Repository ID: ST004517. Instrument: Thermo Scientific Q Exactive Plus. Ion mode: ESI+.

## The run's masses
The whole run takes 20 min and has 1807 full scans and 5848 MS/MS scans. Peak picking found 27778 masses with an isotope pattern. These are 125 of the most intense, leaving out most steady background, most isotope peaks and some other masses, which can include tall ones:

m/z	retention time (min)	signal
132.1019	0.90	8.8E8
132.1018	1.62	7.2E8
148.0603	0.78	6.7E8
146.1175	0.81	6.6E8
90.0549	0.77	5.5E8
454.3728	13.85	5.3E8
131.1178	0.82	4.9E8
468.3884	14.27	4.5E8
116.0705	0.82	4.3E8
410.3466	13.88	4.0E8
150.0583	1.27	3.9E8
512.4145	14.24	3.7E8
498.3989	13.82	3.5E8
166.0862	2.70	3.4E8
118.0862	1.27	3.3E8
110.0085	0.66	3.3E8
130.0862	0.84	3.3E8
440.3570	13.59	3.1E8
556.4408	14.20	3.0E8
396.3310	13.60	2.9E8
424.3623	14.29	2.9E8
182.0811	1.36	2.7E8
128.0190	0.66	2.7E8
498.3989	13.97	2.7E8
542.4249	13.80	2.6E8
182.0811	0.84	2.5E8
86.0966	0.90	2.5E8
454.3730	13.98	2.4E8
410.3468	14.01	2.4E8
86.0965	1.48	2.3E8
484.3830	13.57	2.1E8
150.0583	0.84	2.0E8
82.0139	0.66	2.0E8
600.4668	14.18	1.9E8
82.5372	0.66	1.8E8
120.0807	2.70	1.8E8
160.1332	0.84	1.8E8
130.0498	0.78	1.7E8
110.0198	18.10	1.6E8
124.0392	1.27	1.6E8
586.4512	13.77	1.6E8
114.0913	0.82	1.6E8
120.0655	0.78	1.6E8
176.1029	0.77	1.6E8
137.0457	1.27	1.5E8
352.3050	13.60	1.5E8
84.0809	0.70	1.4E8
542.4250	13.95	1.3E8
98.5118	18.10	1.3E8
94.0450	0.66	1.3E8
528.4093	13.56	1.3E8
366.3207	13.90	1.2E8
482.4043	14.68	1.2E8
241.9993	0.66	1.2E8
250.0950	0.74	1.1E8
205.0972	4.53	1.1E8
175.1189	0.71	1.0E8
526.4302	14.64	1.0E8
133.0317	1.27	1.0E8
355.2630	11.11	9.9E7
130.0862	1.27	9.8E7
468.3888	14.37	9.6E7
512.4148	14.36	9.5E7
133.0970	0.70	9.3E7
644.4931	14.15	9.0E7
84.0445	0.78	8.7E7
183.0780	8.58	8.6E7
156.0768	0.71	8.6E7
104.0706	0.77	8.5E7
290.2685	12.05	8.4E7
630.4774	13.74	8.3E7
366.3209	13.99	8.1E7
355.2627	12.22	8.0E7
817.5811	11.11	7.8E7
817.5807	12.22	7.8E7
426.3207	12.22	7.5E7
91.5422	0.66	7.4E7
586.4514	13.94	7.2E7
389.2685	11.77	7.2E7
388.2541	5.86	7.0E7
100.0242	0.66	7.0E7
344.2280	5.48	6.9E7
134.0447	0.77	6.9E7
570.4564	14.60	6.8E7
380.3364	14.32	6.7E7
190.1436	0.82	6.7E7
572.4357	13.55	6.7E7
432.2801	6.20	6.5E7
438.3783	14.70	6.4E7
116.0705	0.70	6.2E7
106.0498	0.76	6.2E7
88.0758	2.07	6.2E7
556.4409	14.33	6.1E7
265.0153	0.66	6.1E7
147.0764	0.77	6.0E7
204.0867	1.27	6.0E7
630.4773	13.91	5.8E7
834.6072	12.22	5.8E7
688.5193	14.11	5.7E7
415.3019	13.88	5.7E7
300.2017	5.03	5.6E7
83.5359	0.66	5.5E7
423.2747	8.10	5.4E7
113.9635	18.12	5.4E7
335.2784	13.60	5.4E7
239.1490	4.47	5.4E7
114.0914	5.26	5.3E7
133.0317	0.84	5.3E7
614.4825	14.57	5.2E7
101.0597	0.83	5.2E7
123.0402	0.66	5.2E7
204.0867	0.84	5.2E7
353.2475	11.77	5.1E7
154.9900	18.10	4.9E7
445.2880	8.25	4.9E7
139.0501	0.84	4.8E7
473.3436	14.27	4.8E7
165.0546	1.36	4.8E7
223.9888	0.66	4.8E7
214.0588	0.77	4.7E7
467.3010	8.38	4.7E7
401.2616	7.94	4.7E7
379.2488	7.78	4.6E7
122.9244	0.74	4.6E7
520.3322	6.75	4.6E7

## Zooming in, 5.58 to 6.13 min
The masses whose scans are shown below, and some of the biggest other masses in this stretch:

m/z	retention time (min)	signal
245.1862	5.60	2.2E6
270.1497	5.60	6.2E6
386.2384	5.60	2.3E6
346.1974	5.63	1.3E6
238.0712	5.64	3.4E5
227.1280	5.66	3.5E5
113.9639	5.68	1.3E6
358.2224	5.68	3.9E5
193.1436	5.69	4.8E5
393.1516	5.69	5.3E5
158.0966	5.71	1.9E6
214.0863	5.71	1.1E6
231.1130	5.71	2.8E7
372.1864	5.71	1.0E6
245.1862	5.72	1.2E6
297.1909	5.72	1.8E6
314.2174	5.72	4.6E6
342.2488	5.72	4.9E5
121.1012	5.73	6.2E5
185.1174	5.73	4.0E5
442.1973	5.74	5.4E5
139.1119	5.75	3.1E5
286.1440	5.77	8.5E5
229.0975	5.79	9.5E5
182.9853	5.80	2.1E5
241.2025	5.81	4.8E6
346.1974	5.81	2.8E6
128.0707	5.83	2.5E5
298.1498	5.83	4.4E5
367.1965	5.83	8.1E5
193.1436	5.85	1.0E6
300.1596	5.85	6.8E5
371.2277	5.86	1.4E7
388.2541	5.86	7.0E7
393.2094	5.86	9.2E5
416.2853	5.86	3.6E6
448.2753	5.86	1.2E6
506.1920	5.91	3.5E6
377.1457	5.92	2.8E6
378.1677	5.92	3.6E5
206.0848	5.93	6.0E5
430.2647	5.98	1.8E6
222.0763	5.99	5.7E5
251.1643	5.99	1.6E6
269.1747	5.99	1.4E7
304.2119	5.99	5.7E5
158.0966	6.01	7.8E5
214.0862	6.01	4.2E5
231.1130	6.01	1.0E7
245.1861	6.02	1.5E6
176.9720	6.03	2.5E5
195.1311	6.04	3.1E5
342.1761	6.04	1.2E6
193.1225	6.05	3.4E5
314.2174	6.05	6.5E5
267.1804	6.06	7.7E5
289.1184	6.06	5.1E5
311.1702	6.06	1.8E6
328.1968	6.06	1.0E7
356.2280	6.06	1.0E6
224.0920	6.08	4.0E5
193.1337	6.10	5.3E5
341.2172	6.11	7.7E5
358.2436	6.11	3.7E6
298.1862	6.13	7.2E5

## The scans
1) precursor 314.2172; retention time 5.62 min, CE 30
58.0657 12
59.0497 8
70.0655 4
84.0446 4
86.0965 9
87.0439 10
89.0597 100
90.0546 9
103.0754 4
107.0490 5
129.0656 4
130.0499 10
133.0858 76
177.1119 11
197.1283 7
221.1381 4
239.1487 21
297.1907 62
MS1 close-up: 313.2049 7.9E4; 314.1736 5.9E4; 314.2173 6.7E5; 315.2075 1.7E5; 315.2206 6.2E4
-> Ion C13H32NO7+, likely [M+NH4]+ of C13H28O7; structure open. Class: Organooxygen compounds.
Fragment ions:
  59.0497: C3H7O+
  87.0439: C4H7O2+
  89.0597: C4H9O2+
  107.0490: C7H7O+
  239.1487: C10H23O6+
  297.1907: C13H29O7+

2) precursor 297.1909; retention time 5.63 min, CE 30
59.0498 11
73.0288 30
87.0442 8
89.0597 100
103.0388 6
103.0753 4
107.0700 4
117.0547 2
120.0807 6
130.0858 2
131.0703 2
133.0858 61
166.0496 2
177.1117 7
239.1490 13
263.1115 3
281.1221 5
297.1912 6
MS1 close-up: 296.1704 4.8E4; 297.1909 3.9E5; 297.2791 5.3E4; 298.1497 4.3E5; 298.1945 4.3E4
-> Comes out with scan 1, and the two masses fit one molecule, C13H28O7, as [M+NH4]+ there and [M+H]+ here. So this ion is probably C13H29O7+.
Fragment ions:
  59.0498: C3H7O+
  73.0288: C3H5O2+
  87.0442: C4H7O2+
  89.0597: C4H9O2+
  103.0388: C4H7O3+
  107.0700: C4H11O3+
  177.1117: C8H17O4+
  239.1490: C10H23O6+
  297.1912: C13H29O7+ (precursor)
Structure candidates for C13H28O7 [M+H]+, most likely first:
  hexaethylene glycol monomethyl ether, COCCOCCOCCOCCOCCOCCO 19%
  CC(CO)OCCOCCOCCOCCOCCO (in silico) 11%
  OCCCOCCOCCOCCOCCOCCO 10%
  CC(O)COCCOCCOCCOCCOCCO 9%
  something else 51%

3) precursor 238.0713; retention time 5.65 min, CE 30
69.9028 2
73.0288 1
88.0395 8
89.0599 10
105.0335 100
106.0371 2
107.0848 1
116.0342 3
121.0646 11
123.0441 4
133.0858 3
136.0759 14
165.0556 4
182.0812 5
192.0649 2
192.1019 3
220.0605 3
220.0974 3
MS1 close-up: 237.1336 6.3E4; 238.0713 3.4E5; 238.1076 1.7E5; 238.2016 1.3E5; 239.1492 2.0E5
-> [M+H]+ of C11H11NO5, probably Benzoyl-aspartic acid, O=C(O)CC(NC(=O)c1ccccc1)C(=O)O. Class: Carboxylic acids and derivatives. The spectrum may be mixed.
Fragment ions:
  88.0395: C3H6NO2+
  105.0335: C7H5O+ benzoyl
  121.0646: C8H9O+
  136.0759: C8H10NO+
  182.0812: C9H12NO3+
Structure candidates for C11H11NO5 [M+H]+, most likely first:
  Benzoyl-aspartic acid, O=C(O)CC(NC(=O)c1ccccc1)C(=O)O 72%
  something else 28%

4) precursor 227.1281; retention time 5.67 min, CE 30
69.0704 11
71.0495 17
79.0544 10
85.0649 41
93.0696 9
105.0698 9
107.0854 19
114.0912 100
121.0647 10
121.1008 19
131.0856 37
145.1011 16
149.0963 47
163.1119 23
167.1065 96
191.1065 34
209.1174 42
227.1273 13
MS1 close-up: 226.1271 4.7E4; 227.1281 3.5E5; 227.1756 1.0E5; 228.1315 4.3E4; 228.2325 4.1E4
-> Ion C12H19O4+, likely [M+H]+ of C12H18O4; structure open.
Fragment ions:
  69.0704: C5H9+
  71.0495: C4H7O+
  79.0544: C6H7+
  85.0649: C5H9O+
  93.0696: C7H9+
  105.0698: C8H9+
  107.0854: C8H11+
  121.0647: C8H9O+
  121.1008: C9H13+
  131.0856: C10H11+
  145.1011: C11H13+
  149.0963: C10H13O+
  163.1119: C11H15O+
  167.1065: C10H15O2+
  191.1065: C12H15O2+
  209.1174: C12H17O3+
  227.1273: C12H19O4+ (precursor)
Structure candidates for C12H18O4 [M+H]+, most likely first:
  12-hydroxyjasmonic acid, O=C(O)CC1CCC(=O)C1CC=CCCO 7%
  5-[2-(5-acetyloxolan-2-yl)ethyl]oxolan-2-one, CC(=O)C1CCC(CCC2CCC(=O)O2)O1 5%
  something else 88%

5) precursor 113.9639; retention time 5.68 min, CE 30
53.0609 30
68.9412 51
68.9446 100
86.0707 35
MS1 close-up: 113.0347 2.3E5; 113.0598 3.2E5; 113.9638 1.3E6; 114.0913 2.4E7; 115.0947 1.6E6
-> Likely inorganic or metal-containing ion. The spectrum may be mixed.

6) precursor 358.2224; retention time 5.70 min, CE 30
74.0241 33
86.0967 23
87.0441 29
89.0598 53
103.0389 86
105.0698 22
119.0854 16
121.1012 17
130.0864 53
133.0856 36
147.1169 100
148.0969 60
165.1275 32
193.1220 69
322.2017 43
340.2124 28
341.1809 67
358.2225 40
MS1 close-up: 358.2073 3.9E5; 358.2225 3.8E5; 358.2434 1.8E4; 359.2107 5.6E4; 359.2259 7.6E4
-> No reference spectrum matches. Formula candidates: C18H32NO6+, score 0.95. If right, neutral C18H31NO6, [M+H]+. If C18H32NO6+: assigned product ions: 340.2124 C18H30NO5+, 322.2017 C18H28NO4+, 193.1220 C12H17O2+, 165.1275 C11H17O+, 148.0969 C6H14NO3+, 147.1169 C11H15+, 130.0864 C6H12NO2+, 121.1012 C9H13+, 119.0854 C9H11+, 105.0698 C8H9+, 103.0389 C4H7O3+, 89.0598 C4H9O2+, 87.0441 C4H7O2+, 86.0967 C5H12N+, 74.0241 C2H4NO2+. Precursor loses 2 H2O to 322.2017. The spectrum may be mixed.

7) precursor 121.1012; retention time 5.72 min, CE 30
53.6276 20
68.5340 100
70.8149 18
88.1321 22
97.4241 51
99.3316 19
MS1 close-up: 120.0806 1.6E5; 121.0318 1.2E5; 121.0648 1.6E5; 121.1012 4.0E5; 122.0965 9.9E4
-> The ion is C9H13+. Possibly formed in the source. Some main peaks are unassigned, so the spectrum may be mixed.

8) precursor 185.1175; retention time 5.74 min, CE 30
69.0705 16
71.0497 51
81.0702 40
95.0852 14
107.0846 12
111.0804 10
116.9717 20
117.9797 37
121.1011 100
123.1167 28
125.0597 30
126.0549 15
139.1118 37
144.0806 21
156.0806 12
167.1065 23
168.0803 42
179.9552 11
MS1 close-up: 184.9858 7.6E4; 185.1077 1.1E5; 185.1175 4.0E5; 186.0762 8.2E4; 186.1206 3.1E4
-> Ion C10H17O3+, likely [M+H]+ of C10H16O3; structure open.
Fragment ions:
  69.0705: C5H9+
  71.0497: C4H7O+
  81.0702: C6H9+
  95.0852: C7H11+
  107.0846: C8H11+
  111.0804: C7H11O+
  121.1011: C9H13+
  123.1167: C9H15+
  125.0597: C7H9O2+
  139.1118: C9H15O+
  167.1065: C10H15O2+

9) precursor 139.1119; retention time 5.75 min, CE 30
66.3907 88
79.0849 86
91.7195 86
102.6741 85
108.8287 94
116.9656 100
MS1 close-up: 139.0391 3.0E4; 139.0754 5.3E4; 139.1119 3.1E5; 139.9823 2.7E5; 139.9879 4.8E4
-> The ion is C9H15O+. Possibly formed in the source. Some main peaks are unassigned, so the spectrum may be mixed.

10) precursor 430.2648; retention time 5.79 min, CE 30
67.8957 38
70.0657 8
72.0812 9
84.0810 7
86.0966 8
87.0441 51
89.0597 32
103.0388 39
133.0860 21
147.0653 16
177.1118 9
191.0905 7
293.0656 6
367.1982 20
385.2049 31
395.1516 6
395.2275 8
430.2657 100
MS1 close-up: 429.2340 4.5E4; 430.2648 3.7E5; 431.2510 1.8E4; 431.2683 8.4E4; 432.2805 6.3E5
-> Ion C18H40NO10+, likely [M+NH4]+ of C18H36O10; structure open. This scan alone may not settle the call.
Fragment ions:
  87.0441: C4H7O2+
  89.0597: C4H9O2+
  103.0388: C4H7O3+
  147.0653: C6H11O4+
  177.1118: C8H17O4+
  191.0905: C8H15O5+
  395.2275: C18H35O9+
  430.2657: C18H40NO10+ (precursor)
Structure candidates for C18H36O10 [M+NH4]+, most likely first:
  COC(=O)CCOCCOCCOCCOCCOCCOCCOCCO 8%
  CCOC(=O)COCCOCCOCCOCCOCCOCCOCCO 6%
  something else 86%

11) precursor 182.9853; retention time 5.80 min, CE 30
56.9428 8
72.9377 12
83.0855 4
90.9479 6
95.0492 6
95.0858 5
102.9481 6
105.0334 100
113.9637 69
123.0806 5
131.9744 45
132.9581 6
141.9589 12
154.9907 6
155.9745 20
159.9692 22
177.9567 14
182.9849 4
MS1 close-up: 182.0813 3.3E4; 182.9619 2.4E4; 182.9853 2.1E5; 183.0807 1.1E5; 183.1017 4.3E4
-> Likely inorganic or metal-containing ion. The spectrum may be mixed.

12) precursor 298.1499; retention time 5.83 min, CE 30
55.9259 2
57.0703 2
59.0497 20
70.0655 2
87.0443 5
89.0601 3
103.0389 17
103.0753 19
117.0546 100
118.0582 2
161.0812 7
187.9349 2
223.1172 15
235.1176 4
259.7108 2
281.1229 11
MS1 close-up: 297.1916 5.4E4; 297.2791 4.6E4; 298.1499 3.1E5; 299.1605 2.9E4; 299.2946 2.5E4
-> [M+NH4]+ of C11H20O8; best candidate, uncertain: COC(=O)COCCOCCOCCOCC(=O)O. Class: Carboxylic acids and derivatives.
Fragment ions:
  59.0497: C3H7O+
  87.0443: C4H7O2+
  103.0389: C4H7O3+
  103.0753: C5H11O2+
  117.0546: C5H9O3+
  161.0812: C7H13O4+
  223.1172: C9H19O6+
  235.1176: C10H19O6+
  281.1229: C11H21O8+
Structure candidates for C11H20O8 [M+NH4]+, most likely first:
  COC(=O)COCCOCCOCCOCC(=O)O 56%
  something else 44%

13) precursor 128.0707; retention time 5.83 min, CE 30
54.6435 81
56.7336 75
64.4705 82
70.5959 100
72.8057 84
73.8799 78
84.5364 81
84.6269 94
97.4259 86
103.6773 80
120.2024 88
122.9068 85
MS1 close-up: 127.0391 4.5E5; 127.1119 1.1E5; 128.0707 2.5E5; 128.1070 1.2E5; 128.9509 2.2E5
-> Best ion formula, uncertain: C6H10NO2+. Possibly formed in the source. Some main peaks are unassigned, so the spectrum may be mixed.

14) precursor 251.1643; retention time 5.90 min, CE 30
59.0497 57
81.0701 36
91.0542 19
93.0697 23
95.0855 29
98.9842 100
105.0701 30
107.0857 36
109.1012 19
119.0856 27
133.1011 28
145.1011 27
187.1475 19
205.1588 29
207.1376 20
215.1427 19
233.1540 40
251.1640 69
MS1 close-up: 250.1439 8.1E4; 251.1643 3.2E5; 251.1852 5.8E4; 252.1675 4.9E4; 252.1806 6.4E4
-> The ion is C15H23O3+.
Fragment ions:
  59.0497: C3H7O+
  81.0701: C6H9+
  91.0542: C7H7+
  93.0697: C7H9+
  95.0855: C7H11+
  105.0701: C8H9+
  107.0857: C8H11+
  109.1012: C8H13+
  119.0856: C9H11+
  145.1011: C11H13+
  187.1475: C14H19+
  205.1588: C14H21O+
  207.1376: C13H19O2+
  215.1427: C15H19O+
  233.1540: C15H21O2+
  251.1640: C15H23O3+ (precursor)

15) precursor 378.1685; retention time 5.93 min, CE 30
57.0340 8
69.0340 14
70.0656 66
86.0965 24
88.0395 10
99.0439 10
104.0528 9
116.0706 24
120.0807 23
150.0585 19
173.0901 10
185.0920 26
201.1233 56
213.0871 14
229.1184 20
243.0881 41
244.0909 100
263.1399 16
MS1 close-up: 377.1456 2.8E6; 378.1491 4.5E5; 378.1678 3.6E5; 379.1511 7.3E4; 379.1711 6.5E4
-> Tentatively Leu-Asp-Met, CSCCC(NC(=O)C(CC(=O)O)NC(=O)C(N)CC(C)C)C(=O)O or a related isomer (C15H27N3O6S, [M+H]+). This scan alone may not settle the call. The spectrum may be mixed.
Fragment ions:
  57.0340: C3H5O+
  69.0340: C4H5O+
  70.0656: C4H8N+
  86.0965: C5H12N+
  88.0395: C3H6NO2+
  99.0439: C5H7O2+
  104.0528: C4H10NS+
  116.0706: C5H10NO2+
  120.0807: C8H10N+
  150.0585: C5H12NO2S+
  185.0920: C8H13N2O3+
  201.1233: C9H17N2O3+
  213.0871: C9H13N2O4+
  229.1184: C10H17N2O4+
  244.0909: C13H14N3S+
  263.1399: C14H19N2O3+

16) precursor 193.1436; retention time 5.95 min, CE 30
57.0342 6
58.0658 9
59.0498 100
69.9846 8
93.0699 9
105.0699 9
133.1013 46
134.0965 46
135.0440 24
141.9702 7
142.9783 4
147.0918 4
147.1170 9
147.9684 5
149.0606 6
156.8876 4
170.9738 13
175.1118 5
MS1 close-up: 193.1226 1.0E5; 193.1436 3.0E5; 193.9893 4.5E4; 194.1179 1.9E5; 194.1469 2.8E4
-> Best ion formula, uncertain: C9H21O4+. Some main peaks are unassigned, so the spectrum may be mixed.

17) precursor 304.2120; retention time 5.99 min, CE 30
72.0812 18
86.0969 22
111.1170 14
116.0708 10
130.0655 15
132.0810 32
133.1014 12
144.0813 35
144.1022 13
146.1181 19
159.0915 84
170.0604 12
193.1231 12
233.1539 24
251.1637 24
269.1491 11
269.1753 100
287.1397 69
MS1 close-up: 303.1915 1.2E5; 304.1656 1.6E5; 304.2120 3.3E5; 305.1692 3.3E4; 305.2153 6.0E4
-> Best ion formula, uncertain: C15H30NO5+.
Fragment ions:
  111.1170: C8H15+
  193.1231: C12H17O2+
  233.1539: C15H21O2+
  251.1637: C15H23O3+
  269.1753: C15H25O4+

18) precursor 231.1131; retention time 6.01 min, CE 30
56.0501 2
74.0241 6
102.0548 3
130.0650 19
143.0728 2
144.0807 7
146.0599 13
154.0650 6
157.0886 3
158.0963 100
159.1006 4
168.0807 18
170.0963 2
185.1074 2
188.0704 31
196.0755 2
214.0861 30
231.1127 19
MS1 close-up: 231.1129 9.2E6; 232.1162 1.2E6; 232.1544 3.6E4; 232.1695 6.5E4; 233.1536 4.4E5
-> Level 2: Tetrahydroharman-3-carboxylic acid | C13H14N2O2 | [M+H]+ | c12ccccc1[nH]c1c2CC(C(=O)O)NC1C. Class: Harmala alkaloids.
Fragment ions:
  56.0501: C3H6N+
  74.0241: C2H4NO2+
  102.0548: C4H8NO2+
  130.0650: C9H8N+ indolylmethyl (quinolinium)
  144.0807: C10H10N+
  146.0599: C9H8NO+
  154.0650: C11H8N+
  158.0963: C11H12N+
  168.0807: C12H10N+
  170.0963: C12H12N+
  185.1074: C12H13N2+
  188.0704: C11H10NO2+
  196.0755: C13H10NO+
  214.0861: C13H12NO2+
  231.1127: C13H15N2O2+ (precursor)

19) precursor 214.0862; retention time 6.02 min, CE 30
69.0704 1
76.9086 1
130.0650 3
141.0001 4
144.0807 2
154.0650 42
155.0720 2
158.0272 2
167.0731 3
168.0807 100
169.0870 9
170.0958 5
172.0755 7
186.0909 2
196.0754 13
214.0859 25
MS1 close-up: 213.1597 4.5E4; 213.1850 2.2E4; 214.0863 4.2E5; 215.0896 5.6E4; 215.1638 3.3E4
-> Appears at about the same time as scan 18, and the two masses fit one molecule, C13H14N2O2, as [M+H]+ there and [M+H-NH3]+ here. The ion is then C13H12NO2+.
Fragment ions:
  154.0650: C11H8N+
  168.0807: C12H10N+
  170.0958: C12H12N+
  172.0755: C11H10NO+
  196.0754: C13H10NO+
  214.0859: C13H12NO2+ (precursor)

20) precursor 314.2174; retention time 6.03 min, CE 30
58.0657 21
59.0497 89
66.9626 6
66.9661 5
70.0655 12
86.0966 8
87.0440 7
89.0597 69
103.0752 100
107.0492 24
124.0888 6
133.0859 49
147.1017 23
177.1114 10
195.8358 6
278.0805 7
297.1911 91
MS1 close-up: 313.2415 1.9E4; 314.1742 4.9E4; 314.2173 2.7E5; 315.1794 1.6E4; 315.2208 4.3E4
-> The ion is C13H32NO7+. Class: Organooxygen compounds.
Fragment ions:
  59.0497: C3H7O+
  87.0440: C4H7O2+
  89.0597: C4H9O2+
  103.0752: C5H11O2+
  107.0492: C7H7O+
  147.1017: C7H15O3+
  297.1911: C13H29O7+

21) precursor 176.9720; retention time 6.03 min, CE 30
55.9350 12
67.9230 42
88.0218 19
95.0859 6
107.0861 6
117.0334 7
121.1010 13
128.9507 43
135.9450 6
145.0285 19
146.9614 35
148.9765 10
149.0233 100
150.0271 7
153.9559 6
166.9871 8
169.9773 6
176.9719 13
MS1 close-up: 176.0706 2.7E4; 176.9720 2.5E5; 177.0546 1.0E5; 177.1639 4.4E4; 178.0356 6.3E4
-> Likely inorganic or metal-containing ion.

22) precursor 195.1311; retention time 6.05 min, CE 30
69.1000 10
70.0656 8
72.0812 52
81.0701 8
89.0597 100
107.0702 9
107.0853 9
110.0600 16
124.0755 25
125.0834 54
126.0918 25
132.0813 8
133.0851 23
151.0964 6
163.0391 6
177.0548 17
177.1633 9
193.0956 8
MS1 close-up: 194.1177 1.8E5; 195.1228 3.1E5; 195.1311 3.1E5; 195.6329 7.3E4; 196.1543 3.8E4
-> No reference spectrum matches. Formula: undetermined. The spectrum may be mixed.

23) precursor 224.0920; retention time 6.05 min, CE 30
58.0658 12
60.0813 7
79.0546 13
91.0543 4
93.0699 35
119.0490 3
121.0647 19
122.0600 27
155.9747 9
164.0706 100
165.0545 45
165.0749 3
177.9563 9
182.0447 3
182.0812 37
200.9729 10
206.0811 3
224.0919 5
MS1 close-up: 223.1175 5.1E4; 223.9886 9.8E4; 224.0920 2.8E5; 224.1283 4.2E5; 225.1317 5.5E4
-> The ion is C11H14NO4+.
Fragment ions:
  58.0658: C3H8N+
  60.0813: C3H10N+
  79.0546: C6H7+
  91.0543: C7H7+
  93.0699: C7H9+
  121.0647: C8H9O+
  122.0600: C7H8NO+
  164.0706: C9H10NO2+
  165.0545: C9H9O3+
  182.0812: C9H12NO3+
  224.0919: C11H14NO4+ (precursor)

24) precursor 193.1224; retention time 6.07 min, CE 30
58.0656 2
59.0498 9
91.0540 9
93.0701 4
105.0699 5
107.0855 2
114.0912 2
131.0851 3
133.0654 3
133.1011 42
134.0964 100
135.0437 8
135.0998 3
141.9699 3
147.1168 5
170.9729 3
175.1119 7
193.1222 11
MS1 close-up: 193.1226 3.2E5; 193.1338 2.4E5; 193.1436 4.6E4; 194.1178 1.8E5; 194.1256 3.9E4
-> The ion is C12H17O2+. Some main peaks are unassigned, so the spectrum may be mixed. The spectrum may be mixed.

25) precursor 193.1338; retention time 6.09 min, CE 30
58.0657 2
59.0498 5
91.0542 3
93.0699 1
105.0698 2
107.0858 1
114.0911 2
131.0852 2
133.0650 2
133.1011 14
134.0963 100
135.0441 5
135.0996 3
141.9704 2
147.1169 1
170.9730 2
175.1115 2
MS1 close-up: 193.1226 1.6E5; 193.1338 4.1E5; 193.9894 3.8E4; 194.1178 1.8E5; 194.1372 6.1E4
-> Ion C11H17N2O+, likely [M+H]+ of C11H16N2O; structure open.
Fragment ions:
  59.0498: C3H7O+
  134.0963: C9H12N+

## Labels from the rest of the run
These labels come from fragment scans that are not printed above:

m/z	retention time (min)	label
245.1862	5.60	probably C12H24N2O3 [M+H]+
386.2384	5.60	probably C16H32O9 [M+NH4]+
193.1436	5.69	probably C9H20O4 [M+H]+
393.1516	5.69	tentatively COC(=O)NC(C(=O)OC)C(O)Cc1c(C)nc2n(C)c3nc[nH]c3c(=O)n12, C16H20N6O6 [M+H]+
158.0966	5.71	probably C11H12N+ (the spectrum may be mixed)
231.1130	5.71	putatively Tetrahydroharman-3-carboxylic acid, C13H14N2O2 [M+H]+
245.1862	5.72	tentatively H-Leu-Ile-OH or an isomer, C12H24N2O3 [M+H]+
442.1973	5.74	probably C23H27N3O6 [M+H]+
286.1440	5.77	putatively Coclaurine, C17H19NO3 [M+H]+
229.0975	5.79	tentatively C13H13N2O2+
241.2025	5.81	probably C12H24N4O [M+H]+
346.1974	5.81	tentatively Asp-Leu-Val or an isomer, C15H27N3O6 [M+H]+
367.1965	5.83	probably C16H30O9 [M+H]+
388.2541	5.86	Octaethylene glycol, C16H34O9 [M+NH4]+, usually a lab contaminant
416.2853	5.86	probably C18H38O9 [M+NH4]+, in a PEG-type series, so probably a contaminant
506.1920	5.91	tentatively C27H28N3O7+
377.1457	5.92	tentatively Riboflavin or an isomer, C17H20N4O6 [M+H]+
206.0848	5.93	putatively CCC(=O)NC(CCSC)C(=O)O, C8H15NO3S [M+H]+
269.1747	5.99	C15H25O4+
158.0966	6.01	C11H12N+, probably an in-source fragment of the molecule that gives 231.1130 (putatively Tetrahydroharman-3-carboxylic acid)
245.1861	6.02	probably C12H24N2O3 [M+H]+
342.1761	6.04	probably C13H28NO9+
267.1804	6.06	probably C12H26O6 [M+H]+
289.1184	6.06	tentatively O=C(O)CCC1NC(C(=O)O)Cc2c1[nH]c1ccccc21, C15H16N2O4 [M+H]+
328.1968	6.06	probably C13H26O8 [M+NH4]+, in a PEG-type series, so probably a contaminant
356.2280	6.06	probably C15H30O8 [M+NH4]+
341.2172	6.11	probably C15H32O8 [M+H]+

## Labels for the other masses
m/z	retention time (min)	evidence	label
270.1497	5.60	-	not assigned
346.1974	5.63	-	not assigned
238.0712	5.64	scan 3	likely Benzoyl-aspartic acid, C11H11NO5 [M+H]+ (the spectrum may be mixed)
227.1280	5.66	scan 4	probably C12H18O4 [M+H]+
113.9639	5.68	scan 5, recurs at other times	probably an inorganic or metal-containing ion (perhaps background, or a peak's tail)
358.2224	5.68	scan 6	not assigned
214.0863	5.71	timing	probably [M+H-NH3]+ of the molecule that gives 231.1130 (putatively Tetrahydroharman-3-carboxylic acid)
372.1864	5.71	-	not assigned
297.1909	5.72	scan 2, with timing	probably [M+H]+ of the molecule that gives 314.2174 (C13H28O7)
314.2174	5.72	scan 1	probably C13H28O7 [M+NH4]+
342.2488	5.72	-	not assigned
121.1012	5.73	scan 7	probably C9H13+ (the spectrum may be mixed)
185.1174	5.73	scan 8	probably C10H16O3 [M+H]+
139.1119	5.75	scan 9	probably C9H15O+ (the spectrum may be mixed)
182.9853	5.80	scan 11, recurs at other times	probably an inorganic or metal-containing ion (perhaps background, or a peak's tail)
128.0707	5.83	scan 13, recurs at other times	tentatively C6H10NO2+ (the spectrum may be mixed) (perhaps background, or a peak's tail)
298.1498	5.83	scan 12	tentatively COC(=O)COCCOCCOCCOCC(=O)O, C11H20O8 [M+NH4]+, usually a lab contaminant
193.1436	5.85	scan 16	tentatively C9H21O4+ (the spectrum may be mixed)
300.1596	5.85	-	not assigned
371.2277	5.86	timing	probably [M+H]+ of the molecule that gives 388.2541 (Octaethylene glycol), usually a lab contaminant
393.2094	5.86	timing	probably [M+Na]+ of the molecule that gives 388.2541 (Octaethylene glycol), usually a lab contaminant
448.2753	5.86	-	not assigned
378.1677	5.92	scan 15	tentatively Leu-Asp-Met or an isomer, C15H27N3O6S [M+H]+ (the spectrum may be mixed)
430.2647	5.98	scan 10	probably C18H36O10 [M+NH4]+
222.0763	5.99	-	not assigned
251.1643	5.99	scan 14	C15H23O3+
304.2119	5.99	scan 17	tentatively C15H30NO5+
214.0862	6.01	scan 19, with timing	probably [M+H-NH3]+ of the molecule that gives 231.1130 (putatively Tetrahydroharman-3-carboxylic acid)
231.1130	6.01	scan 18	putatively Tetrahydroharman-3-carboxylic acid, C13H14N2O2 [M+H]+
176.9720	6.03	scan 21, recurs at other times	probably an inorganic or metal-containing ion (perhaps background, or a peak's tail)
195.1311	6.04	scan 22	not assigned
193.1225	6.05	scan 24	probably C12H17O2+ (the spectrum may be mixed)
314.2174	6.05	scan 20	C13H32NO7+
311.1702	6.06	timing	probably [M+H]+ of the molecule that gives 328.1968 (C13H26O8), in a PEG-type series, so probably a contaminant
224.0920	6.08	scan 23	C11H14NO4+
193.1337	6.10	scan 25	probably C11H16N2O [M+H]+
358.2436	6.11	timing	probably [M+NH4]+ of the molecule that gives 341.2172 (C15H32O8)
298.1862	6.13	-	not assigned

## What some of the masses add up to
- At 5.71 min, 2 masses probably come from one molecule, putatively Tetrahydroharman-3-carboxylic acid (C13H14N2O2): 231.1130 [M+H]+ and 214.0863 [M+H-NH3]+.
- At 5.72 min, 2 masses probably come from one molecule, C13H28O7: 314.2174 [M+NH4]+ and 297.1909 [M+H]+.
- At 5.86 min, 3 masses probably come from one molecule, Octaethylene glycol (C16H34O9), usually a lab contaminant: 388.2541 [M+NH4]+, 371.2277 [M+H]+ and 393.2094 [M+Na]+.
- At 6.01 min, 3 masses probably come from one molecule, putatively Tetrahydroharman-3-carboxylic acid (C13H14N2O2): 231.1130 [M+H]+, 214.0862 [M+H-NH3]+ and 158.0966 fragment.
- At 6.06 min, 2 masses probably come from one molecule, C13H26O8, in a PEG-type series, so probably a contaminant: 328.1968 [M+NH4]+ and 311.1702 [M+H]+.
- At 6.11 min, 2 masses probably come from one molecule, C15H32O8: 341.2172 [M+H]+ and 358.2436 [M+NH4]+.